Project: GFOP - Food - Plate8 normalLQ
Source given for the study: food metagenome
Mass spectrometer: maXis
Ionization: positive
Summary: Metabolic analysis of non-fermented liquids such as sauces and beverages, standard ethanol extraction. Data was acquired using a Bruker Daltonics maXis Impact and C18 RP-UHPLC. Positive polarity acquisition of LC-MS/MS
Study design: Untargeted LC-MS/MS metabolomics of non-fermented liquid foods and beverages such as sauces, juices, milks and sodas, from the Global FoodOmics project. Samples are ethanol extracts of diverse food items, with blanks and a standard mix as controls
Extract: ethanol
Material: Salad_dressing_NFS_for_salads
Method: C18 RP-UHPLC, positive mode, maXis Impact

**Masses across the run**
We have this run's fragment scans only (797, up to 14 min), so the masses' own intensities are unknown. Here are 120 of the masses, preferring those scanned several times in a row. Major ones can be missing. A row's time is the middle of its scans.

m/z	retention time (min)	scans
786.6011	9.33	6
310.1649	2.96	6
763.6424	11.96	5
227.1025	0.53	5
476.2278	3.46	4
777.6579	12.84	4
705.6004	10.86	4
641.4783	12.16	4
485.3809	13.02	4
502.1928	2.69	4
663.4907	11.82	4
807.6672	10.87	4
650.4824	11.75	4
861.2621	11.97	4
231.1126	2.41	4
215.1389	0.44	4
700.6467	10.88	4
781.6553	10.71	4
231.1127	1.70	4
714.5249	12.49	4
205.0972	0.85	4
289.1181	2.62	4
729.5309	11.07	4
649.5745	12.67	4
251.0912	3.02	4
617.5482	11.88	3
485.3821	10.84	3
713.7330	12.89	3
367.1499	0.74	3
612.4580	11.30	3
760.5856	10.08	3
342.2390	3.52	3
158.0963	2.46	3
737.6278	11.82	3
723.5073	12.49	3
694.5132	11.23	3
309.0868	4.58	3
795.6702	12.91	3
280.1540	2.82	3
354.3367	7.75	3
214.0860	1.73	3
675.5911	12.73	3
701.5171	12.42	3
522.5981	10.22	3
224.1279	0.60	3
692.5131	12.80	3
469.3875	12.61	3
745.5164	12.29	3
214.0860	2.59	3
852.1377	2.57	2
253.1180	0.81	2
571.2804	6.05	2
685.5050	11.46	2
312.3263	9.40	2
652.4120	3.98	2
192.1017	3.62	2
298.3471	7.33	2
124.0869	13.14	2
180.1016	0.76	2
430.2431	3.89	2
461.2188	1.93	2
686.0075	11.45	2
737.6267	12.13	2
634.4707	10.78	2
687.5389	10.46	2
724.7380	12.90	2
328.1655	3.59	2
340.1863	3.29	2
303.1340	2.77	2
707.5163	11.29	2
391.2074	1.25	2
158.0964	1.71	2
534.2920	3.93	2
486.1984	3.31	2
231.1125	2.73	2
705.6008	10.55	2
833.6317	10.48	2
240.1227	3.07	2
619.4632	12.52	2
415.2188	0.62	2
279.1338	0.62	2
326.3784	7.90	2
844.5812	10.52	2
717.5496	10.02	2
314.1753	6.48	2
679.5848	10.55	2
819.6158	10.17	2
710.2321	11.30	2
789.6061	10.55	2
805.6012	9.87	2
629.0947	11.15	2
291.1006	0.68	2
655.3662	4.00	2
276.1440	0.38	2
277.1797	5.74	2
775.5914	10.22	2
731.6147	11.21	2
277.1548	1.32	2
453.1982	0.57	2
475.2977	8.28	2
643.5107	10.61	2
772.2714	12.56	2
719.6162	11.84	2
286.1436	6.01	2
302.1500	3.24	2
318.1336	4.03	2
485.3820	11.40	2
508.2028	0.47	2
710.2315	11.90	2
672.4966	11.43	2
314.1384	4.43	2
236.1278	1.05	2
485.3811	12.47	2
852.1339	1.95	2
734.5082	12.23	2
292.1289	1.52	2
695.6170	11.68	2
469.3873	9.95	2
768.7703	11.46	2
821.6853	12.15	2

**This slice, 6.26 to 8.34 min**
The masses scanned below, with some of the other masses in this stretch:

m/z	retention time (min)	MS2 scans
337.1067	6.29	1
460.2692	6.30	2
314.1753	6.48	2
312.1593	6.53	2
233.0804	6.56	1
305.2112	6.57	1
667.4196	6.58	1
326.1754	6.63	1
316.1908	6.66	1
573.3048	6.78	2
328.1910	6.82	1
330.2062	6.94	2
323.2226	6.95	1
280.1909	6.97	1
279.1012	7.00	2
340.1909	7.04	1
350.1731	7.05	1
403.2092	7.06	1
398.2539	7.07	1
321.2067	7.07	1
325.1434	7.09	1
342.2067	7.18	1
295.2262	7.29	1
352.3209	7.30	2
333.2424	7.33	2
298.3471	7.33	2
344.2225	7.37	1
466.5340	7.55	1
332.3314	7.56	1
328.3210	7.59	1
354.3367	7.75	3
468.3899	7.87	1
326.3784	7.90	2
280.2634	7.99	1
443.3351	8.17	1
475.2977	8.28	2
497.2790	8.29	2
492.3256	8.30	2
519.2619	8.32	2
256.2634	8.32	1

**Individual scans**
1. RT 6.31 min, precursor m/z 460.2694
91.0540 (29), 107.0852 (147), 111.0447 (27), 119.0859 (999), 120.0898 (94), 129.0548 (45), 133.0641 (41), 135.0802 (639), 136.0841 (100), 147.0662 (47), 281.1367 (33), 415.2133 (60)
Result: By mass alone: 135.0802 C9H11O+, 119.0859 C9H11+, 107.0852 C8H11+. No formula scored well. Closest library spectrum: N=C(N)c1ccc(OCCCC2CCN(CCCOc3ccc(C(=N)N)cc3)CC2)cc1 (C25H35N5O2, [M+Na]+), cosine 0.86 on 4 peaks; too weak to name it.

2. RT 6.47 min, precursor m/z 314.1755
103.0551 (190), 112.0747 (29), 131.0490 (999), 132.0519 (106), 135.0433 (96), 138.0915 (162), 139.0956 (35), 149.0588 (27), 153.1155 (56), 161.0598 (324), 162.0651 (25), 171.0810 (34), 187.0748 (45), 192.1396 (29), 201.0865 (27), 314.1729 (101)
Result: Ion formula C19H24NO3+; adduct and structure open. (p = 1.00). Class: Benzodioxoles.
Peak assignments: m/z 314.1729 C19H24NO3+ precursor; m/z 187.0748 C12H11O2+; m/z 161.0598 C10H9O2+; m/z 138.0915 C8H12NO+; m/z 135.0433 C8H7O2+; m/z 131.0490 C9H7O+; m/z 103.0551 C8H7+

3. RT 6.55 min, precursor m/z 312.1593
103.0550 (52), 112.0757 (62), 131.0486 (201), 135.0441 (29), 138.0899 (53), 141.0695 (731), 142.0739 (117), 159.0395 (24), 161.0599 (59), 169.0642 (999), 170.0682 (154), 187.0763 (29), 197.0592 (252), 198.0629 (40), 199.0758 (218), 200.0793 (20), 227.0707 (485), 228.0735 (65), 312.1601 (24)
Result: Ion formula C19H22NO3+; adduct and structure open. (p = 1.00). Class: Benzodioxoles.
Peak assignments: m/z 312.1601 C19H22NO3+ precursor; m/z 227.0707 C14H11O3+; m/z 199.0758 C13H11O2+; m/z 197.0592 C13H9O2+; m/z 169.0642 C12H9O+; m/z 161.0599 C10H9O2+; m/z 141.0695 C11H9+; m/z 131.0486 C9H7O+; m/z 112.0757 C6H10NO+; m/z 103.0550 C8H7+

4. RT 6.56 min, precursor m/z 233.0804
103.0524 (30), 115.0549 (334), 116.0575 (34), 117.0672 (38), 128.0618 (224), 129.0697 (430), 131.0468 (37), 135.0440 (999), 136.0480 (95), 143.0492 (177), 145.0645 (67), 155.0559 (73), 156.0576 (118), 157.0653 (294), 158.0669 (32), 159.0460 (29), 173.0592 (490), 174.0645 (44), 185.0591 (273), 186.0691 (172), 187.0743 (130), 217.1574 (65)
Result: Ion C13H13O4+, likely [M+H]+ of C13H12O4; structure open. (p = 0.76). Class: Benzodioxoles.
Peak assignments: m/z 187.0743 C12H11O2+; m/z 185.0591 C12H9O2+; m/z 173.0592 C11H9O2+; m/z 157.0653 C11H9O+; m/z 156.0576 C11H8O+•; m/z 145.0645 C10H9O+; m/z 143.0492 C10H7O+; m/z 135.0440 C8H7O2+; m/z 129.0697 C10H9+; m/z 128.0618 C10H8+•; m/z 115.0549 C9H7+
Structure candidates, most likely first: 0.08 Samin, OC1OCC2C(c3ccc4c(c3)OCO4)OCC12 as [M+H-H2O]+; 0.04 O=C1CC(C=Cc2ccc3c(c2)OCO3)CO1 as [M+H]+ (in silico); 0.04 5-(1,3-benzodioxol-5-yl)-3-methylpenta-2,4-dienoic acid, CC(C=Cc1ccc2c(c1)OCO2)=CC(=O)O as [M+H]+; 0.84 something else

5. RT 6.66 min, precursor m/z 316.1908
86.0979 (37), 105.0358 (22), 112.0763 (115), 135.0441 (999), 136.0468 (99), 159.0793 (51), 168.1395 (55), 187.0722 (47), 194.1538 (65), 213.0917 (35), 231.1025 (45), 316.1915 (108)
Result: Likely piperettine, O=C(CCCCC=Cc1ccc2c(c1)OCO2)N1CCCCC1 (C19H25NO3, [M+H]+). (p = 0.79).
Peak assignments: m/z 316.1915 C19H26NO3+ precursor; m/z 194.1538 C12H20NO+; m/z 135.0441 C8H7O2+; m/z 112.0763 C6H10NO+
Structure candidates for C19H25NO3 [M+H]+, most likely first: 0.79 piperettine, O=C(CCCCC=Cc1ccc2c(c1)OCO2)N1CCCCC1; 0.21 something else

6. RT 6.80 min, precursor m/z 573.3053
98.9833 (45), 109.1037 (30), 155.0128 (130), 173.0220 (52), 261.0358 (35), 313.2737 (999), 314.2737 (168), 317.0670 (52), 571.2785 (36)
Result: Probably LPI 16:0, C25H49O12P, as [M+H]+. (p = 0.89).
Peak assignments: m/z 313.2737 C19H37O3+; m/z 98.9833 H4O4P+

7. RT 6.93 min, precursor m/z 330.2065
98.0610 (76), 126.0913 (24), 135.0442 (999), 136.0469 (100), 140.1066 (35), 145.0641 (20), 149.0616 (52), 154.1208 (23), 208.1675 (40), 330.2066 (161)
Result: Tentative formulas, best first: C20H28NO3+, score 0.77. The first would be C20H27NO3 as [M+H]+. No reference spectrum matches.

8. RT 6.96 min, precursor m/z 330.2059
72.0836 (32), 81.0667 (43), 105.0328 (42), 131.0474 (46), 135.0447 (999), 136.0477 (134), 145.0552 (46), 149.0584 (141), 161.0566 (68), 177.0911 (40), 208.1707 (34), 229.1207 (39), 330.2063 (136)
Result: Ion formula probably C20H28NO3+. The call may need more than this one scan. (p = 0.58).
Peak assignments: m/z 330.2063 C20H28NO3+ precursor; m/z 135.0447 C8H7O2+; m/z 105.0328 C7H5O+

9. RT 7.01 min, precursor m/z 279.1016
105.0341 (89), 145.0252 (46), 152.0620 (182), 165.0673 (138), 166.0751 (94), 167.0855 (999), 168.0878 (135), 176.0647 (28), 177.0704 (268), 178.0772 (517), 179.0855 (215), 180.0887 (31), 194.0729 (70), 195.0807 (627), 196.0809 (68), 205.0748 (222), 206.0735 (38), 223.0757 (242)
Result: Ion formula C18H15O3+; adduct and structure open. (p = 1.00).
Peak assignments: m/z 223.0757 C15H11O2+; m/z 195.0807 C14H11O+; m/z 179.0855 C14H11+; m/z 178.0772 C14H10+•; m/z 177.0704 C14H9+; m/z 167.0855 C13H11+; m/z 152.0620 C12H8+•; m/z 105.0341 C7H5O+

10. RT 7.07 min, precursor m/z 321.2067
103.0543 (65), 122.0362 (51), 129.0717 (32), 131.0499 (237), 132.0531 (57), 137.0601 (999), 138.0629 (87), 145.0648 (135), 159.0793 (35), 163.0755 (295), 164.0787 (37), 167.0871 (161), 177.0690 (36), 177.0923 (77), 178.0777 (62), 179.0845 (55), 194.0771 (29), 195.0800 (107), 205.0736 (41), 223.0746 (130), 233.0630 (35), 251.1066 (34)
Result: By mass alone: 137.0601 C8H9O2+, 103.0543 C8H7+. Tentative formulas, best first: C19H29O4+, score 0.25. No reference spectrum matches.

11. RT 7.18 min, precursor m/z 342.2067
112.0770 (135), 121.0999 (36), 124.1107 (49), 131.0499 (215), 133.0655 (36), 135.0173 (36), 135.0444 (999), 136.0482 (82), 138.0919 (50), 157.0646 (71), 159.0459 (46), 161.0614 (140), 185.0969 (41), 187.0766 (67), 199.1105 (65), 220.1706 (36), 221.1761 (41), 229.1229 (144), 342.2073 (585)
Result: No formula scored well. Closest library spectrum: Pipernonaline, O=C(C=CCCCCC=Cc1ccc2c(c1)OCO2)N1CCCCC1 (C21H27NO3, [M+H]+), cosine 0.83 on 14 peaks; too weak to name it.

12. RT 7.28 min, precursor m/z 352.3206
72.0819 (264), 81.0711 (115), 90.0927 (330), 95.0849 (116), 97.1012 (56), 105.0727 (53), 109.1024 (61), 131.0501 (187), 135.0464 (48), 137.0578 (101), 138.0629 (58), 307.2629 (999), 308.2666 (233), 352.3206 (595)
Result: Losses from the precursor: C2H7N to 307.2629. By mass alone: 97.1012 C7H13+, 95.0849 C7H11+. No formula scored well. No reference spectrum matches.

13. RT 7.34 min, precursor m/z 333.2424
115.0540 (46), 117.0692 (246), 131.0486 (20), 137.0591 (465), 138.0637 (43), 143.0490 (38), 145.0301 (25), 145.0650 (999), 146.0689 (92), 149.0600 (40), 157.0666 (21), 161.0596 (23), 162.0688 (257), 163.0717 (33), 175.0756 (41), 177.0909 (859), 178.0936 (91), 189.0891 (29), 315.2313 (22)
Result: [M+H-H2O]+, C21H34O4, CCCCCCCCCC(O)CC(=O)CCc1ccc(O)c(OC)c1, 10-Gingerol [level 2] Chain, branch and double-bond positions are not determined. Belongs to Benzenoids / Phenols.
Peak assignments: m/z 177.0909 C11H13O2+; m/z 145.0650 C10H9O+; m/z 137.0591 C8H9O2+; m/z 117.0692 C9H9+

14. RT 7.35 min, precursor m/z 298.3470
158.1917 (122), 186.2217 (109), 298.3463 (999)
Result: Ion formula C20H44N+; adduct and structure open.

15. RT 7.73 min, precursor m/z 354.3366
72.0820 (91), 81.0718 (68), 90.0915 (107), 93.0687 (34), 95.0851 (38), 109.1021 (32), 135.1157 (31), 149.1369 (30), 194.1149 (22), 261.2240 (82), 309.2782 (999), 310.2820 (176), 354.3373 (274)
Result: Ion C22H44NO2+, likely [M+H]+ of C22H43NO2; structure open. (p = 0.98). Class: Fatty Acyls.
Peak assignments: m/z 354.3373 C22H44NO2+ precursor; m/z 309.2782 C20H37O2+; m/z 90.0915 C4H12NO+
Structure candidates for C22H43NO2 [M+H]+, most likely first: 0.18 2-(dimethylamino)ethyl (Z)-octadec-9-enoate, CCCCCCCCC=CCCCCCCCC(=O)OCCN(C)C; 0.09 1-(dimethylamino)ethyl (Z)-octadec-9-enoate, CCCCCCCCC=CCCCCCCCC(=O)OC(C)N(C)C; 0.73 something else

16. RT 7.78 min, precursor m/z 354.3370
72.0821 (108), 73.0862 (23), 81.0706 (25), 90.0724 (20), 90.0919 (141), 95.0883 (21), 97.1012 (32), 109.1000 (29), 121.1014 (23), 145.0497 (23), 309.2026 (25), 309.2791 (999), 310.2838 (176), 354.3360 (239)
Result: Ion C22H44NO2+, likely [M+H]+ of C22H43NO2; structure open. (p = 0.99). Class: Fatty Acyls.
Peak assignments: m/z 354.3360 C22H44NO2+ precursor; m/z 309.2791 C20H37O2+; m/z 90.0919 C4H12NO+
Structure candidates for C22H43NO2 [M+H]+, most likely first: 0.18 2-(dimethylamino)ethyl (Z)-octadec-9-enoate, CCCCCCCCC=CCCCCCCCC(=O)OCCN(C)C; 0.09 1-(dimethylamino)ethyl (Z)-octadec-9-enoate, CCCCCCCCC=CCCCCCCCC(=O)OC(C)N(C)C; 0.73 something else

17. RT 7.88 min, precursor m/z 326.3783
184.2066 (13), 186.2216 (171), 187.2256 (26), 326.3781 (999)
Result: [M]+ of C22H48N: Didecyl-dimethylammonium, CCCCCCCCCC[N+](C)(C)CCCCCCCCCC, or an isomer much like it. (p = 0.96). Class: Organonitrogen compounds.
Peak assignments: m/z 326.3781 C22H48N+ precursor; m/z 186.2216 C12H28N+; m/z 184.2066 C12H26N+

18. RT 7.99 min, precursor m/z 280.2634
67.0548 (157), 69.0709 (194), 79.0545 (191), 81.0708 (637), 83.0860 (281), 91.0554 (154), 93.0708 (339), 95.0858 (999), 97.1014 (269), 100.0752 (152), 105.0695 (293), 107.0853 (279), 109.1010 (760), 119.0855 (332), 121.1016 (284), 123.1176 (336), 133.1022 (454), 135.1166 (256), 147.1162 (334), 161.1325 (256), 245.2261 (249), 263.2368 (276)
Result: Tentatively the lipid FA 18:2 amide (C18H33NO, [M+H]+). (p = 0.65).
Peak assignments: m/z 263.2368 C18H31O+; m/z 245.2261 C18H29+; m/z 147.1162 C11H15+; m/z 135.1166 C10H15+; m/z 123.1176 C9H15+; m/z 121.1016 C9H13+; m/z 119.0855 C9H11+; m/z 109.1010 C8H13+; m/z 107.0853 C8H11+; m/z 105.0695 C8H9+; m/z 100.0752 C5H10NO+; m/z 97.1014 C7H13+; m/z 95.0858 C7H11+; m/z 83.0860 C6H11+; m/z 81.0708 C6H9+; m/z 79.0545 C6H7+; m/z 67.0548 C5H7+

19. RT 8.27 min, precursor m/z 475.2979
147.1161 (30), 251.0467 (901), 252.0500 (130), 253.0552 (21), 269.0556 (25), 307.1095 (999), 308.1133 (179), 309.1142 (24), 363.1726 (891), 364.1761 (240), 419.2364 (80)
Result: Ion C28H44O4P+, likely [M+H]+ of C28H43O4P; structure open. (p = 0.90).
Peak assignments: m/z 363.1726 C20H28O4P+; m/z 307.1095 C16H20O4P+; m/z 251.0467 C12H12O4P+

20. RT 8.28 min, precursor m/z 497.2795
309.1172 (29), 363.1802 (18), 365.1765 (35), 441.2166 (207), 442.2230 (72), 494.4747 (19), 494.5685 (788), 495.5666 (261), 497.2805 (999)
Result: Comes out with scan 19, and together they fit one molecule, C28H43O4P, as [M+H]+ there and [M+Na]+ here. So this ion is probably C28H43NaO4P+.

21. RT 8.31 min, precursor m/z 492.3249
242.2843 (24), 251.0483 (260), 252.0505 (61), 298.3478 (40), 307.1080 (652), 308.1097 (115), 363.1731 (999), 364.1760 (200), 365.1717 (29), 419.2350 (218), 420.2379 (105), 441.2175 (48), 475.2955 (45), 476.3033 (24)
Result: Comes out with scan 19, and the two masses fit one molecule, C28H43O4P, as [M+H]+ there and [M+NH4]+ here. Tentatively bis(2,4-ditert-butylphenyl) hydrogen phosphate, CC(C)(C)c1ccc(OP(=O)(O)Oc2ccc(C(C)(C)C)cc2C(C)(C)C)c(C(C)(C)C)c1 (C28H43O4P, [M+NH4]+). (p = 0.63). Class: Organic phosphoric acids and derivatives.
Peak assignments: m/z 475.2955 C28H44O4P+; m/z 419.2350 C24H36O4P+; m/z 363.1731 C20H28O4P+; m/z 307.1080 C16H20O4P+
Structure candidates for C28H43O4P [M+NH4]+, most likely first: 0.63 bis(2,4-ditert-butylphenyl) hydrogen phosphate, CC(C)(C)c1ccc(OP(=O)(O)Oc2ccc(C(C)(C)C)cc2C(C)(C)C)c(C(C)(C)C)c1; 0.04 bis(2,6-ditert-butylphenyl) hydrogen phosphate, CC(C)(C)c1cccc(C(C)(C)C)c1OP(=O)(O)Oc1c(C(C)(C)C)cccc1C(C)(C)C; 0.03 bis(3,5-ditert-butylphenyl) hydrogen phosphate, CC(C)(C)c1cc(OP(=O)(O)Oc2cc(C(C)(C)C)cc(C(C)(C)C)c2)cc(C(C)(C)C)c1; 0.30 something else

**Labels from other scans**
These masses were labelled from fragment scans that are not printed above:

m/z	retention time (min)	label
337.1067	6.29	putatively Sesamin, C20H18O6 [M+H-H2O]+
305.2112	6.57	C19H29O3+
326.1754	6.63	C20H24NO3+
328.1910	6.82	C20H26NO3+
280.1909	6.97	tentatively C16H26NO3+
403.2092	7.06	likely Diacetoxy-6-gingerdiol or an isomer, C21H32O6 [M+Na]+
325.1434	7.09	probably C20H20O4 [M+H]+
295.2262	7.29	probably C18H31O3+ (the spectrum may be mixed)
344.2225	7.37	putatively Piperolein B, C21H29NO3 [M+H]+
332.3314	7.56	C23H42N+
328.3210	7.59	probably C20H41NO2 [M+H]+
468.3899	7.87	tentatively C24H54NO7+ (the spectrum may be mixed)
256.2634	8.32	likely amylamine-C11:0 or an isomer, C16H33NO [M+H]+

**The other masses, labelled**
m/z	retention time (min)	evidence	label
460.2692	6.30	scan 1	unknown
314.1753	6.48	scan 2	C19H24NO3+
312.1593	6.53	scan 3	C19H22NO3+
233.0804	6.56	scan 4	probably C13H12O4 [M+H]+
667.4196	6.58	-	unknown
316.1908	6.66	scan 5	likely piperettine, C19H25NO3 [M+H]+
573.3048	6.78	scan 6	likely LPI 16:0, C25H49O12P [M+H]+
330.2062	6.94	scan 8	tentatively C20H28NO3+
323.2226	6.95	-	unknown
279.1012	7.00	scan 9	C18H15O3+
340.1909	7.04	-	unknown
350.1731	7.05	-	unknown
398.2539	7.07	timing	probably [M+NH4]+ of the molecule that gives 403.2092 (likely Diacetoxy-6-gingerdiol or an isomer)
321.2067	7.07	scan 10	unknown
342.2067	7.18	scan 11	unknown
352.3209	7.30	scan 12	unknown
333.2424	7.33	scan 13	putatively 10-Gingerol or an isomer, C21H34O4 [M+H-H2O]+
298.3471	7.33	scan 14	probably C20H44N+
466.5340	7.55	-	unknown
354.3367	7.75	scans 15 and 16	probably C22H43NO2 [M+H]+
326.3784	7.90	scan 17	Didecyl-dimethylammonium or an isomer, C22H48N [M]+, usually a lab contaminant
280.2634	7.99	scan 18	tentatively FA 18:2 amide, C18H33NO [M+H]+
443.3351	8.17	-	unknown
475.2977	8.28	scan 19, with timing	probably [M+H]+ of the molecule that gives 492.3256 (C28H43O4P), usually a lab contaminant
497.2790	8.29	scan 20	probably C28H43NaO4P+
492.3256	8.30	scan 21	tentatively bis(2,4-ditert-butylphenyl) hydrogen phosphate, C28H43O4P [M+NH4]+, usually a lab contaminant
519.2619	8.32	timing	probably [M+2Na-H]+ of the molecule that gives 492.3256 (C28H43O4P), usually a lab contaminant

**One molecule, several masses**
- At 7.06 min, 2 masses probably come from one molecule, likely Diacetoxy-6-gingerdiol or an isomer (C21H32O6): 403.2092 [M+Na]+ and 398.2539 [M+NH4]+.
- At 8.30 min, 3 masses probably come from one molecule, tentatively bis(2,4-ditert-butylphenyl) hydrogen phosphate (C28H43O4P), usually a lab contaminant: 492.3256 [M+NH4]+, 475.2977 [M+H]+ and 519.2619 [M+2Na-H]+.